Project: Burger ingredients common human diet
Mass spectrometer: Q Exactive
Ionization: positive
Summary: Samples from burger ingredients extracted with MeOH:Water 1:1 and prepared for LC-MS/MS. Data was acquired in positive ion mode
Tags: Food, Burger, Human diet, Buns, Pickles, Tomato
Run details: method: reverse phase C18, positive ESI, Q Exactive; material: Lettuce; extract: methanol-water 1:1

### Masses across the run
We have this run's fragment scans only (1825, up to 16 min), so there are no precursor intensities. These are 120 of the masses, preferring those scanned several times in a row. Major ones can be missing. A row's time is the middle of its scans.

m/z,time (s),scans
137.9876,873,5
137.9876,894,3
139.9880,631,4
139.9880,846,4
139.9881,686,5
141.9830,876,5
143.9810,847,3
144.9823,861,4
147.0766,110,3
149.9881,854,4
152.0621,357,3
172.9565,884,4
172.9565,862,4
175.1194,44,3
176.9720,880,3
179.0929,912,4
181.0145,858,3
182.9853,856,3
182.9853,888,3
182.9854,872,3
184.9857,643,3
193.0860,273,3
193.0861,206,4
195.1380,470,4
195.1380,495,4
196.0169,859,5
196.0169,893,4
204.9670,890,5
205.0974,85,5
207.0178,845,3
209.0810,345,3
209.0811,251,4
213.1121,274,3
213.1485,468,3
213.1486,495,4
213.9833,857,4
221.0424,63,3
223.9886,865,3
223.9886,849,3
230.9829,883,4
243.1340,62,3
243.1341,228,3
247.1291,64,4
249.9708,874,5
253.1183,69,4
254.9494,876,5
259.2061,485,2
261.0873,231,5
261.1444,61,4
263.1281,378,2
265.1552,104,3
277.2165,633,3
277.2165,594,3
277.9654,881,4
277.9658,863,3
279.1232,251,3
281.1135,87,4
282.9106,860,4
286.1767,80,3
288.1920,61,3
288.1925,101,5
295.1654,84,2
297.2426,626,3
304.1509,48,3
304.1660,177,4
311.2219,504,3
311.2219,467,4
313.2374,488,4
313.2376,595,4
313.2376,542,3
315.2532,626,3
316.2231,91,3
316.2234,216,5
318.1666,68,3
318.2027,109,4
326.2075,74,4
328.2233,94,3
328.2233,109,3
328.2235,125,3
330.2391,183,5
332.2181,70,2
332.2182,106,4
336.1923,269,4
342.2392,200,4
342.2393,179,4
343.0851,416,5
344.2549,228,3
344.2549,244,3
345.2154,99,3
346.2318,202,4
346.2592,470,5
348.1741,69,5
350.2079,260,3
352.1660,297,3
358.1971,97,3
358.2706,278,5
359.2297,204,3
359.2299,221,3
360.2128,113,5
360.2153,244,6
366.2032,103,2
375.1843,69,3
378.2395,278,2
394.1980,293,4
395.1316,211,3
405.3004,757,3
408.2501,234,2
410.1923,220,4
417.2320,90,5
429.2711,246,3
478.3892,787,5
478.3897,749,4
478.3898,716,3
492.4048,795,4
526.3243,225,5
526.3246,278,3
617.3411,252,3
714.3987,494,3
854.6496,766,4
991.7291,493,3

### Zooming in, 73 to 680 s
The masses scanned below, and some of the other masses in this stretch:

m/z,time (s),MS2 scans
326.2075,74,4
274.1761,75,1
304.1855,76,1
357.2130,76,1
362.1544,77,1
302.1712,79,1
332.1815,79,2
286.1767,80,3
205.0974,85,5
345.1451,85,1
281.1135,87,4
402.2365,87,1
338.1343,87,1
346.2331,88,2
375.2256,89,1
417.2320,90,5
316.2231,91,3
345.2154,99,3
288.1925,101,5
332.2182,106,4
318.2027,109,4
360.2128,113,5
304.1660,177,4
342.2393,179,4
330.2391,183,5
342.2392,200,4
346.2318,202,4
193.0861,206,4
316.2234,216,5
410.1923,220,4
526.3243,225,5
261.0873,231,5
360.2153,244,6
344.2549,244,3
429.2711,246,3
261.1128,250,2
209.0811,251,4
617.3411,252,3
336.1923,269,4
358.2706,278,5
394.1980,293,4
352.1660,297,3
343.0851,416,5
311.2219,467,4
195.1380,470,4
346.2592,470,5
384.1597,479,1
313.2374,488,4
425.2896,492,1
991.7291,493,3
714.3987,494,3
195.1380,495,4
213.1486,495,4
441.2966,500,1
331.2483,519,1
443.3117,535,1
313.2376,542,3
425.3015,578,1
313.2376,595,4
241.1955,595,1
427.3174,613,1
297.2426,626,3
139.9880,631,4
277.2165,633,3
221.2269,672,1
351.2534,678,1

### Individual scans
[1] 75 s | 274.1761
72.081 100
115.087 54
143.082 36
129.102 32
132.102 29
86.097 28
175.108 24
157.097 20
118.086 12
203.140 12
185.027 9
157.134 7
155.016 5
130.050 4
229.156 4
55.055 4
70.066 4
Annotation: Ion C12H24N3O4+, likely [M+H]+ of C12H23N3O4; structure open.
Assigned peaks: 229.156: C11H21N2O3+ (CH3NO lost); 203.140: C9H19N2O3+ (C3H5NO lost); 175.108: C7H15N2O3+ (C5H9NO lost); 157.134: C8H17N2O+ (C4H7NO3 lost); 157.097: C7H13N2O2+ (C5H11NO2 lost); 143.082: C6H11N2O2+ (C6H13NO2 lost); 132.102: C6H14NO2+ (C6H10N2O2 lost); 130.050: C5H8NO3+ (C7H16N2O lost); 129.102: C6H13N2O+ (C6H11NO3 lost); 118.086: C5H12NO2+ (C7H12N2O2 lost); 115.087: C5H11N2O+ (C7H13NO3 lost); 86.097: C5H12N+ (C7H12N2O4 lost); 72.081: C4H10N+; 70.066: C4H8N+; 55.055: C4H7+

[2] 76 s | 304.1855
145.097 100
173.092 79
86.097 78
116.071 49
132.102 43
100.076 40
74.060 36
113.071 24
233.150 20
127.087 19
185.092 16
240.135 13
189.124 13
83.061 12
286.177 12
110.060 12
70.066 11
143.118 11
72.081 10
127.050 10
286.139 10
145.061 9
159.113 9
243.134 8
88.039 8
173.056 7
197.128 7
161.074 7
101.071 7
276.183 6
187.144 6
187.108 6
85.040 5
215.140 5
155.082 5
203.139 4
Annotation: Ion C13H26N3O5+, likely [M+H]+ of C13H25N3O5; structure open. Class: Polypeptides.
Ranked candidates for C13H25N3O5 [M+H]+: Ala-Thr-Leu, CC(C)CC(NC(=O)C(NC(=O)C(C)N)C(C)O)C(=O)O (0.10); Thr-Ala-Leu, CC(C)CC(NC(=O)C(C)NC(=O)C(N)C(C)O)C(=O)O (0.06); Ala-Thr-Ile, CCC(C)C(NC(=O)C(NC(=O)C(C)N)C(C)O)C(=O)O (0.04); other (0.80)
Assigned peaks: 286.177: C13H24N3O4+ (H2O lost); 243.134: C11H19N2O4+ (C2H7NO lost); 240.135: C11H18N3O3+; 233.150: C10H21N2O4+ (C3H5NO lost); 215.140: C10H19N2O3+ (C3H7NO2 lost); 203.139: C9H19N2O3+ (C4H7NO2 lost); 197.128: C10H17N2O2+ (C3H9NO3 lost); 189.124: C8H17N2O3+ (C5H9NO2 lost); 187.144: C9H19N2O2+ (C4H7NO3 lost); 187.108: C8H15N2O3+ (C5H11NO2 lost); 185.092: C8H13N2O3+ (C5H13NO2 lost); 173.092: C7H13N2O3+ (C6H13NO2 lost); 173.056: C6H9N2O4+ (C7H17NO lost); 159.113: C7H15N2O2+ (C6H11NO3 lost); 155.082: C7H11N2O2+ (C6H15NO3 lost); 145.097: C6H13N2O2+ (C7H13NO3 lost); 145.061: C5H9N2O3+ (C8H17NO2 lost); 143.118: C7H15N2O+ (C6H11NO4 lost); 132.102: C6H14NO2+ (C7H12N2O3 lost); 127.087: C6H11N2O+ (C7H15NO4 lost); 127.050: C5H7N2O2+ (C8H19NO3 lost); 116.071: C5H10NO2+ (C8H16N2O3 lost); 113.071: C5H9N2O+ (C8H17NO4 lost); 110.060: C6H8NO+ (C7H18N2O4 lost); 101.071: C4H9N2O+; 100.076: C5H10NO+; 88.039: C3H6NO2+; 86.097: C5H12N+; 85.040: C3H5N2O+; 83.061: C4H7N2+; 74.060: C3H8NO+; 72.081: C4H10N+; 70.066: C4H8N+

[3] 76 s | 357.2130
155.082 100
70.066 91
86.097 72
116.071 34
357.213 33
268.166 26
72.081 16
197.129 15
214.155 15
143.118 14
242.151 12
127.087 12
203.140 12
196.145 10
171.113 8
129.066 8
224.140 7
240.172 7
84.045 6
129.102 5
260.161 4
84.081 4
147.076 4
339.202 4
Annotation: Ion C16H29N4O5+, likely [M+H]+ of C16H28N4O5; structure open. Class: Polypeptides.
Ranked candidates for C16H28N4O5 [M+H]+: CCC(C)C(NC(=O)CNC(=O)C1CCCN1)C(=O)NC(C)C(=O)O (in silico) (0.08); CC(C)CC(NC(=O)CNC(=O)C1CCCN1)C(=O)NC(C)C(=O)O (in silico) (0.03); other (0.89)
Assigned peaks: 357.213: C16H29N4O5+ precursor; 339.202: C16H27N4O4+ (H2O lost); 268.166: C13H22N3O3+ (C3H7NO2 lost); 260.161: C11H22N3O4+ (C5H7NO lost); 242.151: C11H20N3O3+ (C5H9NO2 lost); 240.172: C12H22N3O2+ (C4H7NO3 lost); 224.140: C11H18N3O2+ (C5H11NO3 lost); 214.155: C10H20N3O2+ (C6H9NO3 lost); 203.140: C9H19N2O3+ (C7H10N2O2 lost); 197.129: C10H17N2O2+ (C6H12N2O3 lost); 196.145: C10H18N3O+ (C6H11NO4 lost); 171.113: C8H15N2O2+ (C8H14N2O3 lost); 155.082: C7H11N2O2+; 147.076: C5H11N2O3+; 143.118: C7H15N2O+; 129.102: C6H13N2O+; 129.066: C5H9N2O2+; 127.087: C6H11N2O+; 116.071: C5H10NO2+; 86.097: C5H12N+; 84.081: C5H10N+; 84.045: C4H6NO+; 72.081: C4H10N+; 70.066: C4H8N+

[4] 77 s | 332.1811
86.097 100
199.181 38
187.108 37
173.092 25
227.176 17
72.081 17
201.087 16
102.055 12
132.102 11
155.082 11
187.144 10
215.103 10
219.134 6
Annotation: Ion C14H26N3O6+, likely [M+H]+ of C14H25N3O6; structure open.
Ranked candidates for C14H25N3O6 [M+H]+: Asp-Val-Val, CC(C)C(NC(=O)C(NC(=O)C(N)CC(=O)O)C(C)C)C(=O)O (0.15); other (0.85)
Assigned peaks: 227.176: C12H23N2O2+ (C2H3NO4 lost); 219.134: C9H19N2O4+ (C5H7NO2 lost); 215.103: C9H15N2O4+ (C5H11NO2 lost); 201.087: C8H13N2O4+ (C6H13NO2 lost); 199.181: C11H23N2O+ (C3H3NO5 lost); 187.144: C9H19N2O2+ (C5H7NO4 lost); 187.108: C8H15N2O3+ (C6H11NO3 lost); 173.092: C7H13N2O3+ (C7H13NO3 lost); 155.082: C7H11N2O2+ (C7H15NO4 lost); 132.102: C6H14NO2+; 102.055: C4H8NO2+; 86.097: C5H12N+; 72.081: C4H10N+

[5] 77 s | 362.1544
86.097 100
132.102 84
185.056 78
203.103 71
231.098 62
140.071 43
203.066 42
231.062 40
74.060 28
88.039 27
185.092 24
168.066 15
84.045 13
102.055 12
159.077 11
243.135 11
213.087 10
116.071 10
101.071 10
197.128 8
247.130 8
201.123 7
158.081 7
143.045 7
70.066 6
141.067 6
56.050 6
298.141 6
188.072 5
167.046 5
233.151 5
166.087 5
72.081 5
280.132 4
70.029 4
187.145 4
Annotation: Ion C14H24N3O8+, likely [M+H]+ of C14H23N3O8; structure open.
Ranked candidates for C14H23N3O8 [M+H]+: Asp-Asp-Ile, CCC(C)C(NC(=O)C(CC(=O)O)NC(=O)C(N)CC(=O)O)C(=O)O (0.05); Asp-Asp-Leu, CC(C)CC(NC(=O)C(CC(=O)O)NC(=O)C(N)CC(=O)O)C(=O)O (0.05); other (0.90)
Assigned peaks: 298.141: C13H20N3O5+ (CH2O2 + H2O lost); 247.130: C10H19N2O5+ (C4H5NO3 lost); 243.135: C11H19N2O4+ (C3H5NO4 lost); 231.098: C9H15N2O5+ (C5H9NO3 lost); 231.062: C8H11N2O6+ (C6H13NO2 lost); 213.087: C9H13N2O4+ (C5H11NO4 lost); 203.103: C8H15N2O4+ (C6H9NO4 lost); 203.066: C7H11N2O5+ (C7H13NO3 lost); 201.123: C9H17N2O3+ (C5H7NO5 lost); 197.128: C10H17N2O2+ (C4H7NO6 lost); 187.145: C9H19N2O2+ (C5H5NO6 lost); 185.092: C8H13N2O3+ (C6H11NO5 lost); 185.056: C7H9N2O4+ (C7H15NO4 lost); 168.066: C8H10NO3+ (C6H14N2O5 lost); 167.046: C7H7N2O3+ (C7H17NO5 lost); 166.087: C9H12NO2+ (C5H12N2O6 lost); 159.077: C6H11N2O3+; 158.081: C7H12NO3+; 143.045: C5H7N2O3+; 141.067: C6H9N2O2+; 140.071: C7H10NO2+; 132.102: C6H14NO2+; 116.071: C5H10NO2+; 102.055: C4H8NO2+; 101.071: C4H9N2O+; 88.039: C3H6NO2+; 86.097: C5H12N+; 84.045: C4H6NO+; 74.060: C3H8NO+; 72.081: C4H10N+; 70.066: C4H8N+; 70.029: C3H4NO+; 56.050: C3H6N+

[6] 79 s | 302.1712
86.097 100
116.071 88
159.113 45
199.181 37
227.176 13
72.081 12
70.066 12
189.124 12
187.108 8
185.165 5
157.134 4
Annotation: Ion C13H24N3O5+, likely [M+H]+ of C13H23N3O5; structure open.
Assigned peaks: 227.176: C12H23N2O2+ (CHNO3 lost); 199.181: C11H23N2O+ (C2HNO4 lost); 189.124: C8H17N2O3+ (C5H7NO2 lost); 187.108: C8H15N2O3+ (C5H9NO2 lost); 185.165: C10H21N2O+ (C3H3NO4 lost); 159.113: C7H15N2O2+ (C6H9NO3 lost); 157.134: C8H17N2O+ (C5H7NO4 lost); 116.071: C5H10NO2+ (C8H14N2O3 lost); 86.097: C5H12N+; 72.081: C4H10N+; 70.066: C4H8N+

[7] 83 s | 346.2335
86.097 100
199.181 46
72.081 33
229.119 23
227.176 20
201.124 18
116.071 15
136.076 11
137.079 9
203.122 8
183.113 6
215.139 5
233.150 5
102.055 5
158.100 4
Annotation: Ion C16H32N3O5+, likely [M+H]+ of C16H31N3O5; structure open.
Assigned peaks: 233.150: C10H21N2O4+ (C6H11NO lost); 229.119: C10H17N2O4+ (C6H15NO lost); 227.176: C12H23N2O2+ (C4H9NO3 lost); 215.139: C10H19N2O3+ (C6H13NO2 lost); 201.124: C9H17N2O3+ (C7H15NO2 lost); 199.181: C11H23N2O+ (C5H9NO4 lost); 183.113: C9H15N2O2+ (C7H17NO3 lost); 136.076: C8H10NO+; 116.071: C5H10NO2+; 102.055: C4H8NO2+; 86.097: C5H12N+; 72.081: C4H10N+

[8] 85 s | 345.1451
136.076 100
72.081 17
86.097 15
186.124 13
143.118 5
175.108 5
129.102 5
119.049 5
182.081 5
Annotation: [M+H]+ of C18H20N2O5. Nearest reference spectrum Tyr-Tyr, c1cc(CC(N)C(O)=NC(Cc2ccc(O)cc2)C(=O)O)ccc1O; the fit is partial, so an isomer is as likely. Compound class: Organic acids and derivatives > Carboxylic acids and derivatives.
Assigned peaks: 182.081: C9H12NO3+ (C9H9NO2 lost); 136.076: C8H10NO+; 119.049: C8H7O+

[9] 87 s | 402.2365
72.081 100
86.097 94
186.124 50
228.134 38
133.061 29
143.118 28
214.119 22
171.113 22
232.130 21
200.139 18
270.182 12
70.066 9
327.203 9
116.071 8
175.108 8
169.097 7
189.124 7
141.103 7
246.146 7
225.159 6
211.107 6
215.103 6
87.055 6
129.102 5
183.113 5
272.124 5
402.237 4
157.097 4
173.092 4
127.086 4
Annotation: Ion C17H32N5O6+, likely [M+H]+ of C17H31N5O6; structure open.
Assigned peaks: 402.237: C17H32N5O6+ precursor; 327.203: C15H27N4O4+ (C2H5NO2 lost); 272.124: C11H18N3O5+ (C6H14N2O lost); 270.182: C13H24N3O3+ (C4H8N2O3 lost); 246.146: C10H20N3O4+ (C7H12N2O2 lost); 232.130: C9H18N3O4+ (C8H14N2O2 lost); 228.134: C10H18N3O3+ (C7H14N2O3 lost); 225.159: C12H21N2O2+ (C5H11N3O4 lost); 215.103: C9H15N2O4+ (C8H17N3O2 lost); 214.119: C9H16N3O3+ (C8H16N2O3 lost); 211.107: C10H15N2O3+ (C7H17N3O3 lost); 200.139: C9H18N3O2+; 189.124: C8H17N2O3+; 186.124: C8H16N3O2+; 183.113: C9H15N2O2+; 175.108: C7H15N2O3+; 173.092: C7H13N2O3+; 171.113: C8H15N2O2+; 169.097: C8H13N2O2+; 157.097: C7H13N2O2+; 143.118: C7H15N2O+; 141.103: C7H13N2O+; 133.061: C4H9N2O3+; 129.102: C6H13N2O+; 127.086: C6H11N2O+; 116.071: C5H10NO2+; 87.055: C3H7N2O+; 86.097: C5H12N+; 72.081: C4H10N+; 70.066: C4H8N+

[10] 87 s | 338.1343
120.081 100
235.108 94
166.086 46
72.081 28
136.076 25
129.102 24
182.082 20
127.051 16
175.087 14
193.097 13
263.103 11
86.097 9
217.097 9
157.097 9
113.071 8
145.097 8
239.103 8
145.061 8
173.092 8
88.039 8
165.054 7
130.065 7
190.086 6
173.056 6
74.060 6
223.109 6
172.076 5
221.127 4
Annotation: Ion C15H20N3O6+, likely [M+H]+ of C15H19N3O6; structure open.
Ranked candidates for C15H19N3O6 [M+H]+: Asp-Gly-Phe, NC(CC(=O)O)C(=O)NCC(=O)NC(Cc1ccccc1)C(=O)O (0.07); Asp-Phe-Gly, NC(CC(=O)O)C(=O)NC(Cc1ccccc1)C(=O)NCC(=O)O (0.05); Gly-Asp-Phe, NCC(=O)NC(CC(=O)O)C(=O)NC(Cc1ccccc1)C(=O)O (0.04); other (0.84)
Assigned peaks: 263.103: C13H15N2O4+ (C2H5NO2 lost); 239.103: C11H15N2O4+ (C4H5NO2 lost); 235.108: C12H15N2O3+ (C3H5NO3 lost); 223.109: C11H15N2O3+ (C4H5NO3 lost); 217.097: C12H13N2O2+ (C3H7NO4 lost); 193.097: C10H13N2O2+ (C5H7NO4 lost); 190.086: C11H12NO2+ (C4H8N2O4 lost); 182.082: C9H12NO3+ (C6H8N2O3 lost); 175.087: C10H11N2O+ (C5H9NO5 lost); 173.092: C7H13N2O3+ (C8H7NO3 lost); 173.056: C6H9N2O4+ (C9H11NO2 lost); 172.076: C11H10NO+ (C4H10N2O5 lost); 166.086: C9H12NO2+ (C6H8N2O4 lost); 165.054: C9H9O3+ (C6H11N3O3 lost); 157.097: C7H13N2O2+ (C8H7NO4 lost); 145.097: C6H13N2O2+ (C9H7NO4 lost); 145.061: C5H9N2O3+ (C10H11NO3 lost); 136.076: C8H10NO+; 130.065: C9H8N+; 129.102: C6H13N2O+; 127.051: C5H7N2O2+; 120.081: C8H10N+; 113.071: C5H9N2O+; 88.039: C3H6NO2+; 86.097: C5H12N+; 74.060: C3H8NO+; 72.081: C4H10N+

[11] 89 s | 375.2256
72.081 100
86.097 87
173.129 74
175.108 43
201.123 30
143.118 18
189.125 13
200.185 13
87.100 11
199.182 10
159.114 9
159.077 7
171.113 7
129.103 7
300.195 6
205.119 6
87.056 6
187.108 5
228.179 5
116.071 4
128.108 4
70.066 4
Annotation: Ion C16H31N4O6+, likely [M+H]+ of C16H30N4O6; structure open.
Ranked candidates for C16H30N4O6 [M+H]+: CCC(C)C(NC(=O)C(N)CO)C(=O)NC(C(=O)NCC(=O)O)C(C)C (in silico) (0.07); CC(C)CC(NC(=O)C(N)CO)C(=O)NC(C(=O)NCC(=O)O)C(C)C (in silico) (0.05); other (0.88)
Assigned peaks: 205.119: C8H17N2O4+ (C8H14N2O2 lost); 201.123: C9H17N2O3+ (C7H14N2O3 lost); 199.182: C11H23N2O+ (C5H8N2O5 lost); 187.108: C8H15N2O3+ (C8H16N2O3 lost); 175.108: C7H15N2O3+; 173.129: C8H17N2O2+; 171.113: C8H15N2O2+; 159.114: C7H15N2O2+; 159.077: C6H11N2O3+; 143.118: C7H15N2O+; 129.103: C6H13N2O+; 128.108: C7H14NO+; 116.071: C5H10NO2+; 87.056: C3H7N2O+; 86.097: C5H12N+; 72.081: C4H10N+; 70.066: C4H8N+

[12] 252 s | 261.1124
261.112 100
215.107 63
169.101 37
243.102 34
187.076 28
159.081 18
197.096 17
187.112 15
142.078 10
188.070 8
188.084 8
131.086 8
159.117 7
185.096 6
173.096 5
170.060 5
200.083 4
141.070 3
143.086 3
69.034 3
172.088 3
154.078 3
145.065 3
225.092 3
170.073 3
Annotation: The ion is C15H17O4+.
Assigned peaks: 261.112: C15H17O4+ precursor; 243.102: C15H15O3+ (H2O lost); 225.092: C15H13O2+ (2 H2O lost); 215.107: C14H15O2+ (CH2O2 lost); 197.096: C14H13O+ (CH2O2 + H2O lost); 188.084: C12H12O2+•; 187.112: C13H15O+ (C2H2O3 lost); 187.076: C12H11O2+ (C3H6O2 lost); 185.096: C13H13O+ (C2H4O3 lost); 173.096: C12H13O+ (C3H4O3 lost); 169.101: C13H13+ (C2H4O4 lost); 159.117: C12H15+ (C3H2O4 lost); 159.081: C11H11O+ (C4H6O3 lost); 145.065: C10H9O+ (C5H8O3 lost); 143.086: C11H11+ (C4H6O4 lost); 142.078: C11H10+•; 141.070: C11H9+ (C4H8O4 lost); 131.086: C10H11+ (C5H6O4 lost); 69.034: C4H5O+ (C11H12O3 lost)

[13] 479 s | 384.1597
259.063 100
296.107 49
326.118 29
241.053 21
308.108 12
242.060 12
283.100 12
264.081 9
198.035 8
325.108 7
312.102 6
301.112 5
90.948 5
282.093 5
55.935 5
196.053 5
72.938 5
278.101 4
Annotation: Level 4: C25H22NO3+.
Assigned peaks: 326.118: C22H16NO2+ (C3H6O lost); 312.102: C21H14NO2+ (C4H8O lost); 308.108: C22H14NO+ (C3H8O2 lost); 296.107: C21H14NO+ (C4H8O2 lost); 283.100: C20H13NO+•; 259.063: C17H9NO2+•

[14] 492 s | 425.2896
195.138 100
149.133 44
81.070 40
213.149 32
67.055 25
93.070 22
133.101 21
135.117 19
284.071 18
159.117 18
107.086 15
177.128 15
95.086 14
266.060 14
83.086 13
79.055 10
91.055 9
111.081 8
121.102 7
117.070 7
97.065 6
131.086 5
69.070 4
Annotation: The ion is C24H41O6+.
Assigned peaks: 213.149: C12H21O3+; 195.138: C12H19O2+; 177.128: C12H17O+; 159.117: C12H15+; 149.133: C11H17+; 135.117: C10H15+; 133.101: C10H13+; 131.086: C10H11+; 121.102: C9H13+; 117.070: C9H9+; 111.081: C7H11O+; 107.086: C8H11+; 97.065: C6H9O+; 95.086: C7H11+; 93.070: C7H9+; 91.055: C7H7+; 83.086: C6H11+; 81.070: C6H9+; 79.055: C6H7+; 69.070: C5H9+; 67.055: C5H7+

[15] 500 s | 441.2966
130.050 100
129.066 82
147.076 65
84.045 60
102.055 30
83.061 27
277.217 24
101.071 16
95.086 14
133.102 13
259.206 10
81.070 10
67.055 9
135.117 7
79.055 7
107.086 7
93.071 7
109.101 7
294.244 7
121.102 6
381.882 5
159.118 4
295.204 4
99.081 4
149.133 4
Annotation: Ion C23H41N2O6+, likely [M+H]+ of C23H40N2O6; structure open. Class: Carboxylic acids and derivatives.
Assigned peaks: 277.217: C18H29O2+ (C5H12N2O4 lost); 259.206: C18H27O+ (C5H14N2O5 lost); 159.118: C12H15+; 149.133: C11H17+; 147.076: C5H11N2O3+; 135.117: C10H15+; 133.102: C10H13+; 130.050: C5H8NO3+; 129.066: C5H9N2O2+; 121.102: C9H13+; 109.101: C8H13+; 107.086: C8H11+; 102.055: C4H8NO2+; 101.071: C4H9N2O+; 99.081: C6H11O+; 95.086: C7H11+; 93.071: C7H9+; 84.045: C4H6NO+; 83.061: C4H7N2+; 81.070: C6H9+; 79.055: C6H7+; 67.055: C5H7+

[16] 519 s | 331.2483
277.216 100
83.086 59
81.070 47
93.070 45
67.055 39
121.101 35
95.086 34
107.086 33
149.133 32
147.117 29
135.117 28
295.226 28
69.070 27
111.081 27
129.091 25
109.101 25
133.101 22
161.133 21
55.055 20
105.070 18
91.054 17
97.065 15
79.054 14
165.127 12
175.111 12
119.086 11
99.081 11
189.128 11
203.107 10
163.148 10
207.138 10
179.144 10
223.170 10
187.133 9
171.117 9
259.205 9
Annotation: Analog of FA 18:2;O; mass difference +34.0055, +H2O2. 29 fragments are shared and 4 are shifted. That gives C18H34O5 ([M+H]+). Treat the relationship as a lead only.
Assigned peaks: 295.226: C18H31O3+ (2 H2O lost); 277.216: C18H29O2+ (3 H2O lost); 187.133: C10H19O3+ (C8H16O2 lost); 163.148: C12H19+; 161.133: C12H17+; 149.133: C11H17+; 147.117: C11H15+; 135.117: C10H15+; 133.101: C10H13+; 129.091: C7H13O2+; 121.101: C9H13+; 119.086: C9H11+; 111.081: C7H11O+; 109.101: C8H13+; 107.086: C8H11+; 105.070: C8H9+; 99.081: C6H11O+; 97.065: C6H9O+; 95.086: C7H11+; 93.070: C7H9+; 91.054: C7H7+; 83.086: C6H11+; 81.070: C6H9+; 79.054: C6H7+; 69.070: C5H9+; 67.055: C5H7+; 55.055: C4H7+

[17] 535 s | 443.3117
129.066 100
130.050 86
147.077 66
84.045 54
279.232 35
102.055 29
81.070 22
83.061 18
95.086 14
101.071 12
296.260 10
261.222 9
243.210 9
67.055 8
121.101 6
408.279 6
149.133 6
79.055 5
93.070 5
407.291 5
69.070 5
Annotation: Ion C23H43N2O6+, likely [M+H]+ of C23H42N2O6; structure open. Class: Carboxylic acids and derivatives.
Assigned peaks: 407.291: C23H39N2O4+ (2 H2O lost); 279.232: C18H31O2+ (C5H12N2O4 lost); 261.222: C18H29O+ (C5H14N2O5 lost); 243.210: C18H27+; 149.133: C11H17+; 147.077: C5H11N2O3+; 130.050: C5H8NO3+; 129.066: C5H9N2O2+; 121.101: C9H13+; 102.055: C4H8NO2+; 101.071: C4H9N2O+; 95.086: C7H11+; 93.070: C7H9+; 84.045: C4H6NO+; 83.061: C4H7N2+; 81.070: C6H9+; 79.055: C6H7+; 69.070: C5H9+; 67.055: C5H7+

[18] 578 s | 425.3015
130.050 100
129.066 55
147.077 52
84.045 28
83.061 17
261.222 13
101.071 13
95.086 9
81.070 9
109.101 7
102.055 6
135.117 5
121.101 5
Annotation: Ion C23H41N2O5+, likely [M+H]+ of C23H40N2O5; structure open.
Assigned peaks: 261.222: C18H29O+ (C5H12N2O4 lost); 147.077: C5H11N2O3+; 135.117: C10H15+; 130.050: C5H8NO3+; 129.066: C5H9N2O2+; 121.101: C9H13+; 109.101: C8H13+; 102.055: C4H8NO2+; 101.071: C4H9N2O+; 95.086: C7H11+; 84.045: C4H6NO+; 83.061: C4H7N2+; 81.070: C6H9+

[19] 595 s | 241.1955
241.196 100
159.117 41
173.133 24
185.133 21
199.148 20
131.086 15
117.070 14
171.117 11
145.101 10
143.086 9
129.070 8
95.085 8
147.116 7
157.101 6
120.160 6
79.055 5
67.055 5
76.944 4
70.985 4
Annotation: The ion is C18H25+.
Assigned peaks: 241.196: C18H25+ precursor; 199.148: C15H19+ (C3H6 lost); 185.133: C14H17+ (C4H8 lost); 173.133: C13H17+ (C5H8 lost); 171.117: C13H15+ (C5H10 lost); 159.117: C12H15+ (C6H10 lost); 157.101: C12H13+ (C6H12 lost); 147.116: C11H15+ (C7H10 lost); 145.101: C11H13+ (C7H12 lost); 143.086: C11H11+ (C7H14 lost); 131.086: C10H11+ (C8H14 lost); 129.070: C10H9+ (C8H16 lost); 117.070: C9H9+ (C9H16 lost); 95.085: C7H11+ (C11H14 lost); 79.055: C6H7+ (C12H18 lost); 67.055: C5H7+ (C13H18 lost)

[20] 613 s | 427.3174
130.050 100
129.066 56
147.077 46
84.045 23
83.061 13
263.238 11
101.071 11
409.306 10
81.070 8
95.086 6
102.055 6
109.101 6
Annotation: Ion C23H43N2O5+, likely [M+H]+ of C23H42N2O5; structure open. Class: Carboxylic acids and derivatives.
Assigned peaks: 409.306: C23H41N2O4+ (H2O lost); 263.238: C18H31O+ (C5H12N2O4 lost); 147.077: C5H11N2O3+; 130.050: C5H8NO3+; 129.066: C5H9N2O2+; 109.101: C8H13+; 102.055: C4H8NO2+; 101.071: C4H9N2O+; 95.086: C7H11+; 84.045: C4H6NO+; 83.061: C4H7N2+; 81.070: C6H9+

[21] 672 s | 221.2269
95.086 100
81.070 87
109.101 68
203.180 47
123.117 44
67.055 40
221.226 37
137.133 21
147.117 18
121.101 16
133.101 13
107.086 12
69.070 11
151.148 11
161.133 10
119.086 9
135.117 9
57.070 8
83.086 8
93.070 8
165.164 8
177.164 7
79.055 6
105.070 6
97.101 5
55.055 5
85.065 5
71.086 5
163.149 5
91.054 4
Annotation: The ion is C16H29+.
Assigned peaks: 221.226: C16H29+ precursor; 177.164: C13H21+ (C3H8 lost); 165.164: C12H21+ (C4H8 lost); 163.149: C12H19+ (C4H10 lost); 151.148: C11H19+ (C5H10 lost); 137.133: C10H17+ (C6H12 lost); 135.117: C10H15+ (C6H14 lost); 123.117: C9H15+ (C7H14 lost); 121.101: C9H13+ (C7H16 lost); 109.101: C8H13+ (C8H16 lost); 107.086: C8H11+ (C8H18 lost); 97.101: C7H13+ (C9H16 lost); 95.086: C7H11+ (C9H18 lost); 93.070: C7H9+ (C9H20 lost); 83.086: C6H11+ (C10H18 lost); 81.070: C6H9+ (C10H20 lost); 79.055: C6H7+ (C10H22 lost); 71.086: C5H11+ (C11H18 lost); 69.070: C5H9+ (C11H20 lost); 67.055: C5H7+ (C11H22 lost); 57.070: C4H9+ (C12H20 lost); 55.055: C4H7+ (C12H22 lost)

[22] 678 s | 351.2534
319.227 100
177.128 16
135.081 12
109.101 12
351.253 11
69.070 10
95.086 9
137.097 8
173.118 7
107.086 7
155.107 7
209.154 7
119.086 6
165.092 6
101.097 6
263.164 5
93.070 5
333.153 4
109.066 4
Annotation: The ion is C21H35O4+.
Assigned peaks: 351.253: C21H35O4+ precursor; 319.227: C20H31O3+ (CH4O lost); 263.164: C16H23O3+ (C5H12O lost); 209.154: C13H21O2+ (C8H14O2 lost); 177.128: C12H17O+ (C9H18O3 lost); 173.118: C9H17O3+ (C12H18O lost); 165.092: C10H13O2+ (C11H22O2 lost); 155.107: C9H15O2+ (C12H20O2 lost); 137.097: C9H13O+; 135.081: C9H11O+; 119.086: C9H11+; 109.101: C8H13+; 109.066: C7H9O+; 107.086: C8H11+; 101.097: C6H13O+; 95.086: C7H11+; 93.070: C7H9+; 69.070: C5H9+

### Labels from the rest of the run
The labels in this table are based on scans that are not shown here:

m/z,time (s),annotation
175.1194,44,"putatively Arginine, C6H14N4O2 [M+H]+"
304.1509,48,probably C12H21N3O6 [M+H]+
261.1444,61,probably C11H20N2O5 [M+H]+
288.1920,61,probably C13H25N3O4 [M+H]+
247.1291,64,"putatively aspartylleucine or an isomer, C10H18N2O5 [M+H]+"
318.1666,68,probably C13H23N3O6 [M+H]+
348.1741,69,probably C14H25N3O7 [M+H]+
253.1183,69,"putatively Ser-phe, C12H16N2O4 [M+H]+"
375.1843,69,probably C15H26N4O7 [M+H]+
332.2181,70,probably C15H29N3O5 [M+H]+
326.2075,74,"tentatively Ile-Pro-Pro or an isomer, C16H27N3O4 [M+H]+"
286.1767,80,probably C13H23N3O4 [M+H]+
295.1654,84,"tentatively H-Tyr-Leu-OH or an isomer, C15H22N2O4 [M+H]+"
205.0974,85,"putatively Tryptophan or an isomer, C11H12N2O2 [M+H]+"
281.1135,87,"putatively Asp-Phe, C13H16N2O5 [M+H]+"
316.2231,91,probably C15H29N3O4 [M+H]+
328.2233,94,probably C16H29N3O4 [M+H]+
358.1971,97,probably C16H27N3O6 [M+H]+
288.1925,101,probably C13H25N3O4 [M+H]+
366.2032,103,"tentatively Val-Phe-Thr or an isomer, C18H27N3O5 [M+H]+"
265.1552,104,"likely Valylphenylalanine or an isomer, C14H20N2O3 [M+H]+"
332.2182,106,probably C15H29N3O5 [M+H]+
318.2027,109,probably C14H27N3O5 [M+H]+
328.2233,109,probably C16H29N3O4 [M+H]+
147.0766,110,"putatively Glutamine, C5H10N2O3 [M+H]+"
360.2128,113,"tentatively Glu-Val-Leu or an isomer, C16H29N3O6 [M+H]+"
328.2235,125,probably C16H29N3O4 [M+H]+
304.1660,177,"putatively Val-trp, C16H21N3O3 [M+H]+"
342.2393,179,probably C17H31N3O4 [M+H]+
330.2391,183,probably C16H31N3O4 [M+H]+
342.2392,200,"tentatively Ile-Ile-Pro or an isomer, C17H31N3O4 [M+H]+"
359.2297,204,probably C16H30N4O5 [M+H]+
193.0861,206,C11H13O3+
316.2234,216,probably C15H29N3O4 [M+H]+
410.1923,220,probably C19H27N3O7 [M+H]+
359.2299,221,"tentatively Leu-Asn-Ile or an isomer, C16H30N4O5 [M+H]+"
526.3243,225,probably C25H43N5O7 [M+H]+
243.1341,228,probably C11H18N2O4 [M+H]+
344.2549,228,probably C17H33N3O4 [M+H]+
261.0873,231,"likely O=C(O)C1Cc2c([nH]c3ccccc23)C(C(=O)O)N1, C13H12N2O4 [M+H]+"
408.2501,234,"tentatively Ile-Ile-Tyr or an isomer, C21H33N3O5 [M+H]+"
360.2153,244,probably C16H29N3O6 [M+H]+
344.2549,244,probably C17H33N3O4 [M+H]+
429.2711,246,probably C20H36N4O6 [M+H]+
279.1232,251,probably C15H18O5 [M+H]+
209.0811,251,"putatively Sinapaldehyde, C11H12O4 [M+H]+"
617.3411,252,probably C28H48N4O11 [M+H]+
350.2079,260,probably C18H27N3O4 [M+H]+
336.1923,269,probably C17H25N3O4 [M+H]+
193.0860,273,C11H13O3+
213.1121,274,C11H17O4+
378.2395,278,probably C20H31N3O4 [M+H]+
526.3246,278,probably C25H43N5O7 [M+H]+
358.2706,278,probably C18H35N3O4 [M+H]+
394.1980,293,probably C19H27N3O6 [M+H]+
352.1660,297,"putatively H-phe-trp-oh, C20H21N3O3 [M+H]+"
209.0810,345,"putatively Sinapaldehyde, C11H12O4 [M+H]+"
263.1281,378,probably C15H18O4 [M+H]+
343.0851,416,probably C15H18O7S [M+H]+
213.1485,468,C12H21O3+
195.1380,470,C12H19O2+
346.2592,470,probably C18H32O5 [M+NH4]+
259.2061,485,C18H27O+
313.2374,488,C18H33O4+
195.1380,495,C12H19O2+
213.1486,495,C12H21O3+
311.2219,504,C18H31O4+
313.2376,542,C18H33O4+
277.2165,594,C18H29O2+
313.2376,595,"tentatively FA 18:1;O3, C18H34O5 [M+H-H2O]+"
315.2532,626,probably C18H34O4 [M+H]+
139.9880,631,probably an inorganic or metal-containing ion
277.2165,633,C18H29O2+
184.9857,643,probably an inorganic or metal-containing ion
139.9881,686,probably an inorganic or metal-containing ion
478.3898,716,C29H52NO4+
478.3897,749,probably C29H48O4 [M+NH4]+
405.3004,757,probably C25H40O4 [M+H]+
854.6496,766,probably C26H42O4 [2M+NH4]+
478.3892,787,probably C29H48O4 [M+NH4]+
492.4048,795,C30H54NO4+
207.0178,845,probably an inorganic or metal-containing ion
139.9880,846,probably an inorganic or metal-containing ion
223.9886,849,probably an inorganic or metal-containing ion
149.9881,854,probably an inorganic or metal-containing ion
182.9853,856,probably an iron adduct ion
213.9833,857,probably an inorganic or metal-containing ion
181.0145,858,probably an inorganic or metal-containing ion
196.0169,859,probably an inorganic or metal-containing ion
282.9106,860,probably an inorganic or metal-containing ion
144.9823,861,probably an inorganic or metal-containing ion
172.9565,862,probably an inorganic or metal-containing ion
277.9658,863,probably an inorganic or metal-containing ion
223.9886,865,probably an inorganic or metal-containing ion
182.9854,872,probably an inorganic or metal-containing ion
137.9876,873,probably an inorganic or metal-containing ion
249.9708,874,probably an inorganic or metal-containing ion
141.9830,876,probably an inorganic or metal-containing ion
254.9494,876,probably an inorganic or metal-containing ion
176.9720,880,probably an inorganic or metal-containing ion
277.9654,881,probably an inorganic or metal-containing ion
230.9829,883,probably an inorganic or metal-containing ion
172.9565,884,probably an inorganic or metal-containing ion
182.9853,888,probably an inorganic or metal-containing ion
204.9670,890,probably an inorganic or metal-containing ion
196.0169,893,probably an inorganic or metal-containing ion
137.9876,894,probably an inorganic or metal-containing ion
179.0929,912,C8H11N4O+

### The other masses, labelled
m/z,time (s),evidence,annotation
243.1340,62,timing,probably [M+H-H2O]+ of the molecule that gives 261.1444 (C11H20N2O5)
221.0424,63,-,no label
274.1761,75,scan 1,probably C12H23N3O4 [M+H]+
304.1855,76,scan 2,probably C13H25N3O5 [M+H]+
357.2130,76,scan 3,probably C16H28N4O5 [M+H]+
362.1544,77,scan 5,probably C14H23N3O8 [M+H]+
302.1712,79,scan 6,probably C13H23N3O5 [M+H]+
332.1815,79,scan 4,probably C14H25N3O6 [M+H]+
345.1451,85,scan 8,"tentatively Tyr-Tyr or an isomer, C18H20N2O5 [M+H]+"
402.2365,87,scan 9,probably C17H31N5O6 [M+H]+
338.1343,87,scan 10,probably C15H19N3O6 [M+H]+
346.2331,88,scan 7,probably C16H31N3O5 [M+H]+
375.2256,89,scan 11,probably C16H30N4O6 [M+H]+
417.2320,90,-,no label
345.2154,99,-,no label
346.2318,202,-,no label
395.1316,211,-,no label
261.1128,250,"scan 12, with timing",probably [M+H-H2O]+ of the molecule that gives 279.1232 (C15H18O5)
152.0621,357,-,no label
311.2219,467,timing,probably [M+H-H2O]+ of the molecule that gives 346.2592 (C18H32O5)
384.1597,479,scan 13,C25H22NO3+
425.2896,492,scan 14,C24H41O6+
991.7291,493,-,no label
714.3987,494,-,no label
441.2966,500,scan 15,probably C23H40N2O6 [M+H]+
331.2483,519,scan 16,probably C18H34O5 [M+H]+
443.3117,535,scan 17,probably C23H42N2O6 [M+H]+
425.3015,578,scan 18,probably C23H40N2O5 [M+H]+
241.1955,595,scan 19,C18H25+
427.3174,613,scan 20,probably C23H42N2O5 [M+H]+
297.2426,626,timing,probably [M+H-H2O]+ of the molecule that gives 315.2532 (C18H34O4)
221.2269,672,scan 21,C16H29+
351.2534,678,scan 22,C21H35O4+
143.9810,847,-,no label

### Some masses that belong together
- At 61 s, 2 masses probably come from one molecule, C11H20N2O5: 261.1444 [M+H]+ and 243.1340 [M+H-H2O]+.
- At 251 s, 2 masses probably come from one molecule, C15H18O5: 279.1232 [M+H]+ and 261.1128 [M+H-H2O]+.
- At 470 s, 2 masses probably come from one molecule, C18H32O5: 346.2592 [M+NH4]+ and 311.2219 [M+H-H2O]+.
- At 626 s, 2 masses probably come from one molecule, C18H34O4: 315.2532 [M+H]+ and 297.2426 [M+H-H2O]+.